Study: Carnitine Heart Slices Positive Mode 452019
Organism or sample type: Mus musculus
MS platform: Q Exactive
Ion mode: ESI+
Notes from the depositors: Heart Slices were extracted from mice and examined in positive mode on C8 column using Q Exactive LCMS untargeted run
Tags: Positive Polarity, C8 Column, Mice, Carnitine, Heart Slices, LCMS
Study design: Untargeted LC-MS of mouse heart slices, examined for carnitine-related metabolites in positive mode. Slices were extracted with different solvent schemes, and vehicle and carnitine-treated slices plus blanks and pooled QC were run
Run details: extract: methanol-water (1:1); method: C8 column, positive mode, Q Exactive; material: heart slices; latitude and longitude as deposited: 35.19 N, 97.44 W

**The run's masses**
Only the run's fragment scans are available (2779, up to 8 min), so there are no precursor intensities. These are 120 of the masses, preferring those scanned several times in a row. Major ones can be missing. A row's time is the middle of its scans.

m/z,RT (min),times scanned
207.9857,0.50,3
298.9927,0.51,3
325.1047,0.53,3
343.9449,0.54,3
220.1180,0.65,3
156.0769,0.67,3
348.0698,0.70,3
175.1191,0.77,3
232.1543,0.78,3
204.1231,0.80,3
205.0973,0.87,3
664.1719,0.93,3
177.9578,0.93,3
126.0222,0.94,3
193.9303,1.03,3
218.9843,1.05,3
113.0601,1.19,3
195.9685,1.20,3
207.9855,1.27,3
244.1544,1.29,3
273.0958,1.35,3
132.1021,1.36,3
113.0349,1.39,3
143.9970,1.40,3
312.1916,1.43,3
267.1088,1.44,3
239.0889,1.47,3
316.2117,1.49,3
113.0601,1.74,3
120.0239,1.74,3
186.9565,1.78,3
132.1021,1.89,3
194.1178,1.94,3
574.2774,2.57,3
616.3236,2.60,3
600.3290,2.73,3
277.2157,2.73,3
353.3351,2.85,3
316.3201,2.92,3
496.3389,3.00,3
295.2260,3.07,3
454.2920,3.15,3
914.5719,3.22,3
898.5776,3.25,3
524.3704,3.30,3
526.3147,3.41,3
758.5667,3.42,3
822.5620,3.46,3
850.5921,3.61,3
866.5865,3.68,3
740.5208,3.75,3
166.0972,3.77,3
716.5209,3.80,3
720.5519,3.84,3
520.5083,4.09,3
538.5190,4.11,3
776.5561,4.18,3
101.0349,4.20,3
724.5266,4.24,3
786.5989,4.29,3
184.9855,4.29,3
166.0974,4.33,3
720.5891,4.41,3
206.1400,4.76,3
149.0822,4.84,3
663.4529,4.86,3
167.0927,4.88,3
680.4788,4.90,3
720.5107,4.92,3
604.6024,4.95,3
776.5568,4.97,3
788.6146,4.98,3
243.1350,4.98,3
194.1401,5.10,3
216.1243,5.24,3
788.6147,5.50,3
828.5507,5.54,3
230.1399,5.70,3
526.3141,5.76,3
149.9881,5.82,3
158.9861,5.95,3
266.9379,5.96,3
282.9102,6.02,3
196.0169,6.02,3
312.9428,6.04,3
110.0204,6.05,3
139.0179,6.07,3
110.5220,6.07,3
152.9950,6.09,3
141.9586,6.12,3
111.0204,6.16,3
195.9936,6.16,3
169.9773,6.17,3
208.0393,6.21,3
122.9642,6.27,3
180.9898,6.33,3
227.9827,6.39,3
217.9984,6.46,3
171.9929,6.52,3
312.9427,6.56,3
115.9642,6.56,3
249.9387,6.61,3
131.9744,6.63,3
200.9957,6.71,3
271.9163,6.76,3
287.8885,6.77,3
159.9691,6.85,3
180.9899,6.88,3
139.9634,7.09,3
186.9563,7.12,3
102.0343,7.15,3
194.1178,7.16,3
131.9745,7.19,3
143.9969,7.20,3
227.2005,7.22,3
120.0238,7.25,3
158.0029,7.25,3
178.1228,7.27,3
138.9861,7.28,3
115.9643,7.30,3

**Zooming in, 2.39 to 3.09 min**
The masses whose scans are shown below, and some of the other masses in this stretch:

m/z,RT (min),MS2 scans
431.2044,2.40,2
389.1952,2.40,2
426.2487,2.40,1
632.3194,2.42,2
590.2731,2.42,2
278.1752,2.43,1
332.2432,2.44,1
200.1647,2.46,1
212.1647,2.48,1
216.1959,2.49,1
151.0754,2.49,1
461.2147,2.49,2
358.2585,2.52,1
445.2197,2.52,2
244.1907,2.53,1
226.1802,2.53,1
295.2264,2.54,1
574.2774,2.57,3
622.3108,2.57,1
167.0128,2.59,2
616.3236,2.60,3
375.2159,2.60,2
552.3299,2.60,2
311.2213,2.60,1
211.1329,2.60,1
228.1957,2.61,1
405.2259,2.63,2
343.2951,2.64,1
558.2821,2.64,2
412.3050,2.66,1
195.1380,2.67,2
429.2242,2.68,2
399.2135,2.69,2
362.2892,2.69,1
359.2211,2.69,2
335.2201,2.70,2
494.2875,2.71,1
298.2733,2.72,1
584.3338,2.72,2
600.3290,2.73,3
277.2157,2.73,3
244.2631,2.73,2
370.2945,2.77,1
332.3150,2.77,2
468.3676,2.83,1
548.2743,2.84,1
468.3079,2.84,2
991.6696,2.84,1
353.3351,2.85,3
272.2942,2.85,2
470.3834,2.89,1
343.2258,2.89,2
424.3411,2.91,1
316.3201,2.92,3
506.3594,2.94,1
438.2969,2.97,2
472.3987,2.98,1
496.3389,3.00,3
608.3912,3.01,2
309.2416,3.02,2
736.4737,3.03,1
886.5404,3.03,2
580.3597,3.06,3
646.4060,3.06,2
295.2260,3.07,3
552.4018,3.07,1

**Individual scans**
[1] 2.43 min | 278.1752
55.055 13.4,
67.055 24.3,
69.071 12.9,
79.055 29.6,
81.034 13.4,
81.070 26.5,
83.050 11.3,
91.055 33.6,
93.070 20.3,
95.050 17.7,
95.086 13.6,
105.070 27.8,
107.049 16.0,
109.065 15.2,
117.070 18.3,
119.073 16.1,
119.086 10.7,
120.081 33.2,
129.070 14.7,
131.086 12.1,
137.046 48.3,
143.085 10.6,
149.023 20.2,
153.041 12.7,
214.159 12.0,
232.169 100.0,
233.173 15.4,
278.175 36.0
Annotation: Likely formula C16H23NO3 ([M+H]+, ion C16H24NO3+). Confidence 0.92.
Assigned peaks:
- m/z 278.175 C16H24NO3+ precursor
- m/z 232.169 C15H22NO+ loss of CH2O2
- m/z 214.159 C15H20N+ loss of CH2O2 + H2O
- m/z 149.023 C8H5O3+
- m/z 143.085 C11H11+
- m/z 131.086 C10H11+
- m/z 129.070 C10H9+
- m/z 120.081 C8H10N+
- m/z 119.086 C9H11+
- m/z 119.073 C8H9N+•
- m/z 117.070 C9H9+
- m/z 109.065 C7H9O+
- m/z 107.049 C7H7O+
- m/z 105.070 C8H9+
- m/z 95.086 C7H11+
- m/z 95.050 C6H7O+
- m/z 93.070 C7H9+
- m/z 91.055 C7H7+
- m/z 83.050 C5H7O+
- m/z 81.070 C6H9+
- m/z 81.034 C5H5O+
- m/z 79.055 C6H7+
- m/z 69.071 C5H9+
- m/z 67.055 C5H7+
- m/z 55.055 C4H7+

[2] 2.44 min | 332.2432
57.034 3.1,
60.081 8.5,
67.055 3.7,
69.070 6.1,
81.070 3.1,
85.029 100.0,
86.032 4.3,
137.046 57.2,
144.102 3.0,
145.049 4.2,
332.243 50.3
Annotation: Lipid: CAR 10:0;O (C17H33NO5, [M+H]+).
Assigned peaks:
- m/z 332.243 C17H34NO5+ precursor
- m/z 145.049 C6H9O4+
- m/z 137.046 C4H9O5+
- m/z 85.029 C4H5O2+
- m/z 69.070 C5H9+
- m/z 60.081 C3H10N+

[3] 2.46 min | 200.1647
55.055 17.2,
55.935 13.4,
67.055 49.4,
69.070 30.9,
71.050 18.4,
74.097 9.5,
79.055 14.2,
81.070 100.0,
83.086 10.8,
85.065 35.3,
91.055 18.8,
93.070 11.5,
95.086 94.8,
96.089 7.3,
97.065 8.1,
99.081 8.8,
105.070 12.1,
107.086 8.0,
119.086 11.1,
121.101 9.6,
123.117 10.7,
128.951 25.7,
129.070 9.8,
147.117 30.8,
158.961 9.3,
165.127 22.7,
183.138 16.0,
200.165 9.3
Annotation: Ion formula C11H22NO2+; adduct and structure open. Confidence 0.96.
Assigned peaks:
- m/z 200.165 C11H22NO2+ precursor
- m/z 183.138 C11H19O2+ loss of NH3
- m/z 165.127 C11H17O+ loss of H2O + NH3
- m/z 147.117 C11H15+ loss of 2 H2O + NH3
- m/z 123.117 C9H15+ loss of C2H7NO2
- m/z 121.101 C9H13+
- m/z 119.086 C9H11+
- m/z 107.086 C8H11+
- m/z 105.070 C8H9+
- m/z 99.081 C6H11O+
- m/z 97.065 C6H9O+
- m/z 95.086 C7H11+
- m/z 93.070 C7H9+
- m/z 91.055 C7H7+
- m/z 85.065 C5H9O+
- m/z 83.086 C6H11+
- m/z 81.070 C6H9+
- m/z 79.055 C6H7+
- m/z 71.050 C4H7O+
- m/z 69.070 C5H9+
- m/z 67.055 C5H7+
- m/z 55.055 C4H7+

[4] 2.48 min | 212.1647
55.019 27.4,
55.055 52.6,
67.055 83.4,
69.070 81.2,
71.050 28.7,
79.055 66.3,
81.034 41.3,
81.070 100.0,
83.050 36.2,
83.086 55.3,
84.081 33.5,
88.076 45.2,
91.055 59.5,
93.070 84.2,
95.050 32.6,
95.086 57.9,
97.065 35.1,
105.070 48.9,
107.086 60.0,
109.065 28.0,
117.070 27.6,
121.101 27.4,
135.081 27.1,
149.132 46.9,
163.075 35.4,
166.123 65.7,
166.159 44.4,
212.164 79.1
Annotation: Ion formula C12H22NO2+; adduct and structure open. Confidence 0.92.
Assigned peaks:
- m/z 212.164 C12H22NO2+ precursor
- m/z 166.159 C11H20N+ loss of CH2O2
- m/z 166.123 C10H16NO+ loss of C2H6O
- m/z 149.132 C11H17+ loss of CH5NO2
- m/z 135.081 C9H11O+
- m/z 121.101 C9H13+ loss of C3H9NO2
- m/z 117.070 C9H9+
- m/z 109.065 C7H9O+
- m/z 107.086 C8H11+
- m/z 105.070 C8H9+
- m/z 97.065 C6H9O+
- m/z 95.086 C7H11+
- m/z 95.050 C6H7O+
- m/z 93.070 C7H9+
- m/z 91.055 C7H7+
- m/z 83.086 C6H11+
- m/z 83.050 C5H7O+
- m/z 81.070 C6H9+
- m/z 81.034 C5H5O+
- m/z 79.055 C6H7+
- m/z 71.050 C4H7O+
- m/z 69.070 C5H9+
- m/z 67.055 C5H7+
- m/z 55.055 C4H7+
- m/z 55.019 C3H3O+

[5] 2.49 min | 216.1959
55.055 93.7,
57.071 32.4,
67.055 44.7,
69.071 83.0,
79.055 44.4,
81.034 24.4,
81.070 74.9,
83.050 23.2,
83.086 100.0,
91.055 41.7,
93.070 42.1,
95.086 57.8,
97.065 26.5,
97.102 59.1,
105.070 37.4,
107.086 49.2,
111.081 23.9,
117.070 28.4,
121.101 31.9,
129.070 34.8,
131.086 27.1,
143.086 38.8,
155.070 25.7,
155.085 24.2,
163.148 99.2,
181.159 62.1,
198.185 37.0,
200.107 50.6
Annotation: Ion formula C12H26NO2+; adduct and structure open. Confidence 1.00.
Assigned peaks:
- m/z 198.185 C12H24NO+ loss of H2O
- m/z 181.159 C12H21O+ loss of H2O + NH3
- m/z 163.148 C12H19+ loss of 2 H2O + NH3
- m/z 121.101 C9H13+
- m/z 111.081 C7H11O+
- m/z 107.086 C8H11+
- m/z 105.070 C8H9+
- m/z 97.102 C7H13+
- m/z 97.065 C6H9O+
- m/z 95.086 C7H11+
- m/z 93.070 C7H9+
- m/z 91.055 C7H7+
- m/z 83.086 C6H11+
- m/z 83.050 C5H7O+
- m/z 81.070 C6H9+
- m/z 81.034 C5H5O+
- m/z 79.055 C6H7+
- m/z 69.071 C5H9+
- m/z 67.055 C5H7+
- m/z 57.071 C4H9+
- m/z 55.055 C4H7+

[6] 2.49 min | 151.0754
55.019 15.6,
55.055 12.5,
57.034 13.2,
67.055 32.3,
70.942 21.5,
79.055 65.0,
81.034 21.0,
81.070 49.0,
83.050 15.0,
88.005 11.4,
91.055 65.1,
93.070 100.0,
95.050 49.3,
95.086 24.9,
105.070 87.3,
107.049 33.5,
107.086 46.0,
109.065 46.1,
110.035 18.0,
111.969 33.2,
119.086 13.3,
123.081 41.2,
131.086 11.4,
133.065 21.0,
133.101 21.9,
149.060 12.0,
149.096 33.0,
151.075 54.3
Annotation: Ion formula C9H11O2+; adduct and structure open. Confidence 0.92.
Assigned peaks:
- m/z 151.075 C9H11O2+ precursor
- m/z 133.065 C9H9O+ loss of H2O
- m/z 123.081 C8H11O+ loss of CO
- m/z 109.065 C7H9O+ loss of C2H2O
- m/z 107.086 C8H11+ loss of CO2
- m/z 107.049 C7H7O+ loss of C2H4O
- m/z 105.070 C8H9+ loss of CH2O2
- m/z 95.086 C7H11+ loss of C2O2
- m/z 95.050 C6H7O+ loss of C3H4O
- m/z 93.070 C7H9+ loss of C2H2O2
- m/z 91.055 C7H7+ loss of C2H4O2
- m/z 83.050 C5H7O+ loss of C4H4O
- m/z 81.070 C6H9+ loss of C3H2O2
- m/z 81.034 C5H5O+ loss of C4H6O
- m/z 79.055 C6H7+ loss of C3H4O2
- m/z 67.055 C5H7+ loss of C4H4O2
- m/z 57.034 C3H5O+ loss of C6H6O
- m/z 55.055 C4H7+ loss of C5H4O2
- m/z 55.019 C3H3O+ loss of C6H8O

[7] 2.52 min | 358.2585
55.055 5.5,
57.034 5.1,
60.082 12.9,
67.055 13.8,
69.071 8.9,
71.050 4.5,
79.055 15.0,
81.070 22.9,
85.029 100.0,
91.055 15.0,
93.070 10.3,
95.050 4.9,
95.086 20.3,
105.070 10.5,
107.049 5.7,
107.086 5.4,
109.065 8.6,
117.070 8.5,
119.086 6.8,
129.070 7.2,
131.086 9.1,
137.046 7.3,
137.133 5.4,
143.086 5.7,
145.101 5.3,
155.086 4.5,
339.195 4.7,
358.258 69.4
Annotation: CAR 12:1;O, C19H35NO5, [M+H]+; acylcarnitine by its class-specific fragments.
Assigned peaks:
- m/z 358.258 C19H36NO5+ precursor
- m/z 155.086 C12H11+
- m/z 145.101 C11H13+
- m/z 143.086 C11H11+
- m/z 137.133 C10H17+
- m/z 137.046 C4H9O5+
- m/z 131.086 C10H11+
- m/z 129.070 C10H9+
- m/z 119.086 C9H11+
- m/z 117.070 C9H9+
- m/z 109.065 C7H9O+
- m/z 107.086 C8H11+
- m/z 107.049 C7H7O+
- m/z 105.070 C8H9+
- m/z 95.086 C7H11+
- m/z 95.050 C6H7O+
- m/z 93.070 C7H9+
- m/z 91.055 C7H7+
- m/z 85.029 C4H5O2+
- m/z 81.070 C6H9+
- m/z 79.055 C6H7+
- m/z 71.050 C4H7O+
- m/z 69.071 C5H9+
- m/z 67.055 C5H7+
- m/z 60.082 C3H10N+
- m/z 57.034 C3H5O+
- m/z 55.055 C4H7+

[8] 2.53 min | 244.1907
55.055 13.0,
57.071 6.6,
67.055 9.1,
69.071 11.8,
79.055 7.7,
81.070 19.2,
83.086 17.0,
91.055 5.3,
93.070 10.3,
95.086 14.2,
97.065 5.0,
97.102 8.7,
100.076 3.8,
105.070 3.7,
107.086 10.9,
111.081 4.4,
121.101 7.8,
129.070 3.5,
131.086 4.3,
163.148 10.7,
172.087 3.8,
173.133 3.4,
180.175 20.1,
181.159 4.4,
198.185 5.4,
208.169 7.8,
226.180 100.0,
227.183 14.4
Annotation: Likely formula C13H25NO3 ([M+H]+, ion C13H26NO3+). Confidence 0.96.
Ranked candidates for C13H25NO3 [M+H]+:
- 13-amino-13-oxotridecanoic acid, NC(=O)CCCCCCCCCCCC(=O)O (in silico) 0.21
- something else 0.79
Assigned peaks:
- m/z 226.180 C13H24NO2+ loss of H2O
- m/z 208.169 C13H22NO+ loss of 2 H2O
- m/z 198.185 C12H24NO+ loss of CH2O2
- m/z 181.159 C12H21O+ loss of CH5NO2
- m/z 180.175 C12H22N+ loss of CH2O2 + H2O
- m/z 163.148 C12H19+
- m/z 131.086 C10H11+
- m/z 121.101 C9H13+
- m/z 111.081 C7H11O+
- m/z 107.086 C8H11+
- m/z 97.102 C7H13+
- m/z 97.065 C6H9O+
- m/z 95.086 C7H11+
- m/z 93.070 C7H9+
- m/z 91.055 C7H7+
- m/z 83.086 C6H11+
- m/z 81.070 C6H9+
- m/z 79.055 C6H7+
- m/z 69.071 C5H9+
- m/z 67.055 C5H7+
- m/z 57.071 C4H9+
- m/z 55.055 C4H7+

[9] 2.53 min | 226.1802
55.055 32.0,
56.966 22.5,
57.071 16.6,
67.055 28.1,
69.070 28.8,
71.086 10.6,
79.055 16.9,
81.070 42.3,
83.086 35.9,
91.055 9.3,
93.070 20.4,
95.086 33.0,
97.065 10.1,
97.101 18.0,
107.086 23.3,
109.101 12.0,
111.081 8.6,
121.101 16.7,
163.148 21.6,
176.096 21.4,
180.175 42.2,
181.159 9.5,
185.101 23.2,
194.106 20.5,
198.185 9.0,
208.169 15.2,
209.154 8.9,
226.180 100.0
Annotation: Appears at about the same time as scan 8, and together they fit one molecule, C13H25NO3, as [M+H]+ there and [M+H-H2O]+ here. The ion is then C13H24NO2+.
Assigned peaks:
- m/z 226.180 C13H24NO2+ precursor
- m/z 181.159 C12H21O+ loss of CH3NO
- m/z 180.175 C12H22N+ loss of CH2O2
- m/z 163.148 C12H19+ loss of CH5NO2
- m/z 121.101 C9H13+
- m/z 111.081 C7H11O+
- m/z 109.101 C8H13+
- m/z 107.086 C8H11+
- m/z 97.101 C7H13+
- m/z 97.065 C6H9O+
- m/z 95.086 C7H11+
- m/z 93.070 C7H9+
- m/z 83.086 C6H11+
- m/z 81.070 C6H9+
- m/z 79.055 C6H7+
- m/z 71.086 C5H11+
- m/z 69.070 C5H9+
- m/z 67.055 C5H7+
- m/z 57.071 C4H9+
- m/z 55.055 C4H7+

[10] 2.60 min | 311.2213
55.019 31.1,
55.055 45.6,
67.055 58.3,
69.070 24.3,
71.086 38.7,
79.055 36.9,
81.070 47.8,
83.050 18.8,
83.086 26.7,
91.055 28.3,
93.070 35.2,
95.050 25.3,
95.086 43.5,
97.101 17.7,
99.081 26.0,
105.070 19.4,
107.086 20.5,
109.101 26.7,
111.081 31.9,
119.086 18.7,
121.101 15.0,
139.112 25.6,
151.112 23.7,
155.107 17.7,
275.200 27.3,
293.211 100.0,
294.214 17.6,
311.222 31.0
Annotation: Ion formula C18H31O4+; adduct and structure open. Confidence 1.00.
Assigned peaks:
- m/z 311.222 C18H31O4+ precursor
- m/z 293.211 C18H29O3+ loss of H2O
- m/z 275.200 C18H27O2+ loss of 2 H2O
- m/z 155.107 C9H15O2+
- m/z 151.112 C10H15O+
- m/z 139.112 C9H15O+
- m/z 121.101 C9H13+
- m/z 119.086 C9H11+
- m/z 111.081 C7H11O+
- m/z 109.101 C8H13+
- m/z 107.086 C8H11+
- m/z 105.070 C8H9+
- m/z 99.081 C6H11O+
- m/z 97.101 C7H13+
- m/z 95.086 C7H11+
- m/z 95.050 C6H7O+
- m/z 93.070 C7H9+
- m/z 91.055 C7H7+
- m/z 83.086 C6H11+
- m/z 83.050 C5H7O+
- m/z 81.070 C6H9+
- m/z 79.055 C6H7+
- m/z 71.086 C5H11+
- m/z 69.070 C5H9+
- m/z 67.055 C5H7+
- m/z 55.055 C4H7+
- m/z 55.019 C3H3O+

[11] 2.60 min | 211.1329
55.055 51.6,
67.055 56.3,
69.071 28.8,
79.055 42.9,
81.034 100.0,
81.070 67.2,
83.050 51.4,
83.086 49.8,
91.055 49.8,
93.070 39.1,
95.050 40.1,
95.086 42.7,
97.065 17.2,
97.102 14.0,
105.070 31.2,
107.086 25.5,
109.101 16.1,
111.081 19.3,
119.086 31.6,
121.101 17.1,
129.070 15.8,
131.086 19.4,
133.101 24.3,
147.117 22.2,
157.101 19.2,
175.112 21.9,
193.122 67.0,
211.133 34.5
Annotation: Ion formula C12H19O3+; adduct and structure open. Confidence 1.00.
Ranked candidates for C12H18O3 [M+H]+:
- 2-furan-octanoic acid, O=C(O)CCCCCCCc1ccco1 0.26
- something else 0.74
Assigned peaks:
- m/z 211.133 C12H19O3+ precursor
- m/z 193.122 C12H17O2+ loss of H2O
- m/z 175.112 C12H15O+ loss of 2 H2O
- m/z 157.101 C12H13+ loss of 3 H2O
- m/z 147.117 C11H15+ loss of CH2O2 + H2O
- m/z 133.101 C10H13+ loss of C2H6O3
- m/z 131.086 C10H11+
- m/z 129.070 C10H9+
- m/z 121.101 C9H13+ loss of C3H6O3
- m/z 119.086 C9H11+ loss of C3H8O3
- m/z 111.081 C7H11O+
- m/z 109.101 C8H13+
- m/z 107.086 C8H11+
- m/z 105.070 C8H9+
- m/z 97.102 C7H13+
- m/z 97.065 C6H9O+
- m/z 95.086 C7H11+
- m/z 95.050 C6H7O+
- m/z 93.070 C7H9+
- m/z 91.055 C7H7+
- m/z 83.086 C6H11+
- m/z 83.050 C5H7O+
- m/z 81.070 C6H9+
- m/z 81.034 C5H5O+
- m/z 79.055 C6H7+
- m/z 69.071 C5H9+
- m/z 67.055 C5H7+
- m/z 55.055 C4H7+

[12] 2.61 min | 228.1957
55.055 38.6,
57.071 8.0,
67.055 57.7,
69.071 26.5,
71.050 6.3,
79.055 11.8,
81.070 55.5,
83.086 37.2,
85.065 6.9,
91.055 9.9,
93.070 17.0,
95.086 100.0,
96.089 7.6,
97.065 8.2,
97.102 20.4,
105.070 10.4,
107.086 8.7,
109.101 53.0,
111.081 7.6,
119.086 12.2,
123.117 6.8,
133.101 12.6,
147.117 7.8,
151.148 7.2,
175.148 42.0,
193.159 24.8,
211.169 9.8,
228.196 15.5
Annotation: Ion formula C13H26NO2+; adduct and structure open. Confidence 1.00.
Assigned peaks:
- m/z 228.196 C13H26NO2+ precursor
- m/z 211.169 C13H23O2+ loss of NH3
- m/z 193.159 C13H21O+ loss of H2O + NH3
- m/z 175.148 C13H19+ loss of 2 H2O + NH3
- m/z 151.148 C11H19+ loss of C2H7NO2
- m/z 147.117 C11H15+
- m/z 133.101 C10H13+
- m/z 123.117 C9H15+
- m/z 119.086 C9H11+
- m/z 111.081 C7H11O+
- m/z 109.101 C8H13+
- m/z 107.086 C8H11+
- m/z 105.070 C8H9+
- m/z 97.102 C7H13+
- m/z 97.065 C6H9O+
- m/z 95.086 C7H11+
- m/z 93.070 C7H9+
- m/z 91.055 C7H7+
- m/z 85.065 C5H9O+
- m/z 83.086 C6H11+
- m/z 81.070 C6H9+
- m/z 79.055 C6H7+
- m/z 71.050 C4H7O+
- m/z 69.071 C5H9+
- m/z 67.055 C5H7+
- m/z 57.071 C4H9+
- m/z 55.055 C4H7+

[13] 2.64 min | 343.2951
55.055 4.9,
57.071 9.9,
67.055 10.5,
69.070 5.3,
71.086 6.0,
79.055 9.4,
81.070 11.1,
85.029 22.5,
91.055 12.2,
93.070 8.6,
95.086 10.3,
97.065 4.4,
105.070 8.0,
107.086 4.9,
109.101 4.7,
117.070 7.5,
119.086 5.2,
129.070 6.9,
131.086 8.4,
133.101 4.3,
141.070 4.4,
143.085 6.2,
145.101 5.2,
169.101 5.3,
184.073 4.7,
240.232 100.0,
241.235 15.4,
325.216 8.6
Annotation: Ion formula C19H39N2O3+; adduct and structure open. Confidence 1.00.
Assigned peaks:
- m/z 240.232 C15H30NO+
- m/z 169.101 C13H13+
- m/z 145.101 C11H13+
- m/z 143.085 C11H11+
- m/z 141.070 C11H9+
- m/z 133.101 C10H13+
- m/z 131.086 C10H11+
- m/z 129.070 C10H9+
- m/z 119.086 C9H11+
- m/z 117.070 C9H9+
- m/z 109.101 C8H13+
- m/z 107.086 C8H11+
- m/z 105.070 C8H9+
- m/z 97.065 C6H9O+
- m/z 95.086 C7H11+
- m/z 93.070 C7H9+
- m/z 91.055 C7H7+
- m/z 85.029 C4H5O2+
- m/z 81.070 C6H9+
- m/z 79.055 C6H7+
- m/z 71.086 C5H11+
- m/z 69.070 C5H9+
- m/z 67.055 C5H7+
- m/z 57.071 C4H9+
- m/z 55.055 C4H7+

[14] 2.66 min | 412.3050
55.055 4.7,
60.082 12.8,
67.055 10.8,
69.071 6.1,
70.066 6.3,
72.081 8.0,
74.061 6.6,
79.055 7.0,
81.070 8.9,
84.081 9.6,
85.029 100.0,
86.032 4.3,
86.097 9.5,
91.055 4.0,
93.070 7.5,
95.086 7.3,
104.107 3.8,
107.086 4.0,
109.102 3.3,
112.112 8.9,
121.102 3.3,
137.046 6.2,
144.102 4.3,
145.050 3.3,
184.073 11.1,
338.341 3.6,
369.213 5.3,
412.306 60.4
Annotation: Lipid: CAR 16:2;O (C23H41NO5, [M+H]+).
Assigned peaks:
- m/z 412.306 C23H42NO5+ precursor
- m/z 144.102 C7H14NO2+
- m/z 112.112 C7H14N+
- m/z 107.086 C8H11+
- m/z 95.086 C7H11+
- m/z 93.070 C7H9+
- m/z 86.097 C5H12N+
- m/z 85.029 C4H5O2+
- m/z 84.081 C5H10N+
- m/z 81.070 C6H9+
- m/z 79.055 C6H7+
- m/z 74.061 C3H8NO+
- m/z 72.081 C4H10N+
- m/z 70.066 C4H8N+
- m/z 69.071 C5H9+
- m/z 67.055 C5H7+
- m/z 60.082 C3H10N+
- m/z 55.055 C4H7+

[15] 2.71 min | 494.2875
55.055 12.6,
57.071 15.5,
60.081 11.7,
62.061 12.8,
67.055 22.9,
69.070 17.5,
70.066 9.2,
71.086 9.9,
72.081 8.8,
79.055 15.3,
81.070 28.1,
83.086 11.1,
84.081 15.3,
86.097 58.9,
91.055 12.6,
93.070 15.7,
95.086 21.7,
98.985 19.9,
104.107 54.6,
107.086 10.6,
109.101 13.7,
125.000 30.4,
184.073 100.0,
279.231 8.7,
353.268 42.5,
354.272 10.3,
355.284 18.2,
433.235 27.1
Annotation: Ion formula C23H45NO8P+; adduct and structure open. Another ion of the same compound would help confirm this. Confidence 0.96.
Assigned peaks:
- m/z 433.235 C21H38O7P+ loss of C2H7NO
- m/z 355.284 C21H39O4+
- m/z 353.268 C21H37O4+
- m/z 184.073 C5H15NO4P+
- m/z 125.000 C2H6O4P+
- m/z 109.101 C8H13+
- m/z 107.086 C8H11+
- m/z 104.107 C5H14NO+
- m/z 98.985 H4O4P+
- m/z 95.086 C7H11+
- m/z 93.070 C7H9+
- m/z 91.055 C7H7+
- m/z 86.097 C5H12N+
- m/z 84.081 C5H10N+
- m/z 83.086 C6H11+
- m/z 81.070 C6H9+
- m/z 79.055 C6H7+
- m/z 72.081 C4H10N+
- m/z 71.086 C5H11+
- m/z 70.066 C4H8N+
- m/z 69.070 C5H9+
- m/z 67.055 C5H7+
- m/z 62.061 C2H8NO+
- m/z 60.081 C3H10N+
- m/z 57.071 C4H9+
- m/z 55.055 C4H7+

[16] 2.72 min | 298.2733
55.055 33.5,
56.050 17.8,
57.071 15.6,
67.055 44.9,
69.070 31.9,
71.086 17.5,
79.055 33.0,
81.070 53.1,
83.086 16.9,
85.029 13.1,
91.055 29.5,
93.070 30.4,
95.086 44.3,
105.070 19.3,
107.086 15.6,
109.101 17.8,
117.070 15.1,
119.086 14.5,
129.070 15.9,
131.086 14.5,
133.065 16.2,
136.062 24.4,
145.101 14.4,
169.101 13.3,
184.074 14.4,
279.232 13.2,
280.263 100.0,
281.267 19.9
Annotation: Ion formula C18H36NO2+; adduct and structure open. Confidence 1.00.
Assigned peaks:
- m/z 280.263 C18H34NO+ loss of H2O
- m/z 145.101 C11H13+
- m/z 131.086 C10H11+
- m/z 119.086 C9H11+
- m/z 117.070 C9H9+
- m/z 109.101 C8H13+
- m/z 107.086 C8H11+
- m/z 105.070 C8H9+
- m/z 95.086 C7H11+
- m/z 93.070 C7H9+
- m/z 91.055 C7H7+
- m/z 85.029 C4H5O2+
- m/z 83.086 C6H11+
- m/z 81.070 C6H9+
- m/z 79.055 C6H7+
- m/z 71.086 C5H11+
- m/z 69.070 C5H9+
- m/z 67.055 C5H7+
- m/z 57.071 C4H9+
- m/z 56.050 C3H6N+
- m/z 55.055 C4H7+

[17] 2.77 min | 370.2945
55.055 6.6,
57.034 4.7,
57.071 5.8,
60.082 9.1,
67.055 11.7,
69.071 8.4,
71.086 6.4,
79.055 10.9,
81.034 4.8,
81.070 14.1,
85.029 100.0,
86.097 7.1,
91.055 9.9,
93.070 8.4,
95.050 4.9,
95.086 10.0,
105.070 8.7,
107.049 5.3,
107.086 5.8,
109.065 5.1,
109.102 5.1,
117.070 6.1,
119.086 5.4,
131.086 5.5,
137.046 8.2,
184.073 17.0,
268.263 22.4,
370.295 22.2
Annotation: CAR 14:1, C21H39NO4, [M+H]+; acylcarnitine by its class-specific fragments.
Assigned peaks:
- m/z 370.295 C21H40NO4+ precursor
- m/z 268.263 C17H34NO+
- m/z 131.086 C10H11+
- m/z 119.086 C9H11+
- m/z 117.070 C9H9+
- m/z 109.102 C8H13+
- m/z 109.065 C7H9O+
- m/z 107.086 C8H11+
- m/z 107.049 C7H7O+
- m/z 105.070 C8H9+
- m/z 95.086 C7H11+
- m/z 95.050 C6H7O+
- m/z 93.070 C7H9+
- m/z 91.055 C7H7+
- m/z 86.097 C5H12N+
- m/z 85.029 C4H5O2+
- m/z 81.070 C6H9+
- m/z 81.034 C5H5O+
- m/z 79.055 C6H7+
- m/z 71.086 C5H11+
- m/z 69.071 C5H9+
- m/z 67.055 C5H7+
- m/z 60.082 C3H10N+
- m/z 57.071 C4H9+
- m/z 57.034 C3H5O+
- m/z 55.055 C4H7+

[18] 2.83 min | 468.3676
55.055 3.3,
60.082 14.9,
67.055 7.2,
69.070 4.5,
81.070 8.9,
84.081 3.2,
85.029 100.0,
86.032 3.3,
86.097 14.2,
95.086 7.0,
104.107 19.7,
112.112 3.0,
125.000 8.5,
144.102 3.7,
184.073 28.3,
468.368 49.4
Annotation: CAR 20:2;O, C27H49NO5, [M+H]+; acylcarnitine by its class-specific fragments. The places of the oxygens and of any double bond are not determined.
Assigned peaks:
- m/z 468.368 C27H50NO5+ precursor
- m/z 104.107 C5H14NO+
- m/z 95.086 C7H11+
- m/z 86.097 C5H12N+
- m/z 85.029 C4H5O2+
- m/z 81.070 C6H9+
- m/z 69.070 C5H9+
- m/z 67.055 C5H7+
- m/z 60.082 C3H10N+

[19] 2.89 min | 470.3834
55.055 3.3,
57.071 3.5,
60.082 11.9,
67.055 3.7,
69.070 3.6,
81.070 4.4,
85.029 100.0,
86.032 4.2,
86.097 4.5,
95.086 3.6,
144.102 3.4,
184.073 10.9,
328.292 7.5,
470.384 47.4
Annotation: acylcarnitine; CAR 20:1;O; C27H51NO5; [M+H]+.
Assigned peaks:
- m/z 470.384 C27H52NO5+ precursor
- m/z 86.097 C5H12N+
- m/z 85.029 C4H5O2+
- m/z 81.070 C6H9+
- m/z 60.082 C3H10N+

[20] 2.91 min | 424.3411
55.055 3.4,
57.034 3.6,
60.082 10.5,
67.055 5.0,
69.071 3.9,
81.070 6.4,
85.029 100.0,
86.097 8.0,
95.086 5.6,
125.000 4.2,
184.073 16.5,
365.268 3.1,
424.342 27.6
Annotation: Ion formula C25H46NO4+; adduct and structure open. Confidence 1.00. Likely class: Fatty Acyls.
Assigned peaks:
- m/z 424.342 C25H46NO4+ precursor
- m/z 95.086 C7H11+
- m/z 86.097 C5H12N+
- m/z 85.029 C4H5O2+
- m/z 81.070 C6H9+
- m/z 67.055 C5H7+
- m/z 60.082 C3H10N+

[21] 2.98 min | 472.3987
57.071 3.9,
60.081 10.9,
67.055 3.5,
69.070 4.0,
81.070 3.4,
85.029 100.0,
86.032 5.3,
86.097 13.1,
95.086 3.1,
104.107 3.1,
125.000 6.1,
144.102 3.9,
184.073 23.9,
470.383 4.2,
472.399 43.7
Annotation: Level 3: CAR 20:0;O | C27H53NO5 | [M+H]+.
Assigned peaks:
- m/z 472.399 C27H54NO5+ precursor
- m/z 86.097 C5H12N+
- m/z 85.029 C4H5O2+
- m/z 69.070 C5H9+
- m/z 60.081 C3H10N+

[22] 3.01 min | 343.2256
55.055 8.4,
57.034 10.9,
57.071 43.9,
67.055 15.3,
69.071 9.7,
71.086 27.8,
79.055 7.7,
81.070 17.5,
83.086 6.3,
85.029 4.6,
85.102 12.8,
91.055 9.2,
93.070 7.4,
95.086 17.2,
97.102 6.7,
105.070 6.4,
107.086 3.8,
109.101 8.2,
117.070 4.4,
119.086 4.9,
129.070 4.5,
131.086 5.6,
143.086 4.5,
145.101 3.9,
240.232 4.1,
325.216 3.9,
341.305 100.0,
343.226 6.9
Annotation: Ion formula C22H31O3+; adduct and structure open. Confidence 0.92.
Assigned peaks:
- m/z 343.226 C22H31O3+ precursor
- m/z 143.086 C11H11+
- m/z 131.086 C10H11+
- m/z 129.070 C10H9+
- m/z 119.086 C9H11+
- m/z 117.070 C9H9+
- m/z 109.101 C8H13+
- m/z 105.070 C8H9+
- m/z 97.102 C7H13+
- m/z 95.086 C7H11+
- m/z 93.070 C7H9+
- m/z 91.055 C7H7+
- m/z 85.102 C6H13+
- m/z 85.029 C4H5O2+
- m/z 83.086 C6H11+
- m/z 81.070 C6H9+
- m/z 79.055 C6H7+
- m/z 71.086 C5H11+
- m/z 69.071 C5H9+
- m/z 67.055 C5H7+
- m/z 57.071 C4H9+
- m/z 57.034 C3H5O+
- m/z 55.055 C4H7+

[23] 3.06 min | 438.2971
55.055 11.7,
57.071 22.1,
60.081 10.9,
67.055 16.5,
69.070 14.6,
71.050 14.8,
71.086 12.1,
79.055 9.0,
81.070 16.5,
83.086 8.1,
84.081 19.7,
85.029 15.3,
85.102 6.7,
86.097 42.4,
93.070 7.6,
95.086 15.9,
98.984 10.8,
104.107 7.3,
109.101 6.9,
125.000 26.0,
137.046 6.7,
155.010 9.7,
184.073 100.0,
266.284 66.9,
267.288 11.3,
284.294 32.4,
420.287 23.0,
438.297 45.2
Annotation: Likely formula C21H44NO6P ([M+H]+, ion C21H45NO6P+). Confidence 0.78.
Assigned peaks:
- m/z 438.297 C21H45NO6P+ precursor
- m/z 420.287 C21H43NO5P+ loss of H2O
- m/z 284.294 C18H38NO+
- m/z 266.284 C18H36N+
- m/z 184.073 C5H15NO4P+
- m/z 155.010 C3H8O5P+
- m/z 125.000 C2H6O4P+
- m/z 109.101 C8H13+
- m/z 104.107 C5H14NO+
- m/z 98.984 H4O4P+
- m/z 95.086 C7H11+
- m/z 93.070 C7H9+
- m/z 86.097 C5H12N+
- m/z 85.102 C6H13+
- m/z 85.029 C4H5O2+
- m/z 84.081 C5H10N+
- m/z 83.086 C6H11+
- m/z 81.070 C6H9+
- m/z 79.055 C6H7+
- m/z 71.086 C5H11+
- m/z 71.050 C4H7O+
- m/z 69.070 C5H9+
- m/z 67.055 C5H7+
- m/z 60.081 C3H10N+
- m/z 57.071 C4H9+
- m/z 55.055 C4H7+

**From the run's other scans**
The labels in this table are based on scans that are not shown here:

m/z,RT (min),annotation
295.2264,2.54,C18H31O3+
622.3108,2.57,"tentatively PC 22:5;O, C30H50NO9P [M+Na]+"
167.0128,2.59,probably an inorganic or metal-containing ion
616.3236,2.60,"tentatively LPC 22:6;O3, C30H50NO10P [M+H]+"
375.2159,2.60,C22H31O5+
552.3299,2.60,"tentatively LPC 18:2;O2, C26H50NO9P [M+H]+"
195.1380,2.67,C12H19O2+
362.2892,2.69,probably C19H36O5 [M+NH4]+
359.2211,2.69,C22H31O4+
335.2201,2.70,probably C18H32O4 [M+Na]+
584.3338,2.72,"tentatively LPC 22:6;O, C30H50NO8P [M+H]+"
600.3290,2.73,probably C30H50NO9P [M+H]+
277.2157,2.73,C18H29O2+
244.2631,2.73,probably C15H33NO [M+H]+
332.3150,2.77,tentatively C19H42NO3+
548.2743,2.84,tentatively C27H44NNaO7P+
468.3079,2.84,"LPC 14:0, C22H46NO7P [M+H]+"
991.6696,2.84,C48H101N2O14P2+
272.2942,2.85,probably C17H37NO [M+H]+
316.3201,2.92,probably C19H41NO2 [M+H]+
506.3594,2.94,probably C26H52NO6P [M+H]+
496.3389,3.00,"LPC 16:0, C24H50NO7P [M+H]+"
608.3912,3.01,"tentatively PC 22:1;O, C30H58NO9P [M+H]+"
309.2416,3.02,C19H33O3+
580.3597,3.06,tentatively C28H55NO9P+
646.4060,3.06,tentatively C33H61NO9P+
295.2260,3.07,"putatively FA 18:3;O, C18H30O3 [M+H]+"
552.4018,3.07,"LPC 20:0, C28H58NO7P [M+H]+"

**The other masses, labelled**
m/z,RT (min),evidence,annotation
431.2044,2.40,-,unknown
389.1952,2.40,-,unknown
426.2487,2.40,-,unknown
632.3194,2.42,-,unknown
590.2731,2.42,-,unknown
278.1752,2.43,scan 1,probably C16H23NO3 [M+H]+
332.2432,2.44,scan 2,"CAR 10:0;O, C17H33NO5 [M+H]+"
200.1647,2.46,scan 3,C11H22NO2+
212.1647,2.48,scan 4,C12H22NO2+
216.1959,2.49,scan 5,C12H26NO2+
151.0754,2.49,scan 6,C9H11O2+
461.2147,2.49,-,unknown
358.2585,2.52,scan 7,"CAR 12:1;O, C19H35NO5 [M+H]+"
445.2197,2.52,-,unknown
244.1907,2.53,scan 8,probably C13H25NO3 [M+H]+
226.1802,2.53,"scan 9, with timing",probably [M+H-H2O]+ of the molecule that gives 244.1907 (C13H25NO3)
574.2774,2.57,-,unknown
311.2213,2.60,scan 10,C18H31O4+
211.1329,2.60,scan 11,C12H19O3+
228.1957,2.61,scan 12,C13H26NO2+
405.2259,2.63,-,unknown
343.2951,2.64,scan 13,C19H39N2O3+
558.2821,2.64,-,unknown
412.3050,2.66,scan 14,"CAR 16:2;O, C23H41NO5 [M+H]+"
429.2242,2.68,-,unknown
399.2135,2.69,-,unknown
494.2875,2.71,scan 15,probably C23H45NO8P+
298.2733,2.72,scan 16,C18H36NO2+
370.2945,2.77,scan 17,"CAR 14:1, C21H39NO4 [M+H]+"
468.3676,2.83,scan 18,"CAR 20:2;O, C27H49NO5 [M+H]+"
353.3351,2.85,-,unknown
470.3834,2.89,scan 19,"CAR 20:1;O, C27H51NO5 [M+H]+"
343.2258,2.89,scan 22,C22H31O3+
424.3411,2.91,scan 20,C25H46NO4+
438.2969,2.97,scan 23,probably C21H44NO6P [M+H]+
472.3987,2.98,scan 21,"CAR 20:0;O, C27H53NO5 [M+H]+"
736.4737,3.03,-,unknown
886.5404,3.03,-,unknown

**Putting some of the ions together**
- At 2.53 min, 2 masses probably come from one molecule, C13H25NO3: 244.1907 [M+H]+ and 226.1802 [M+H-H2O]+.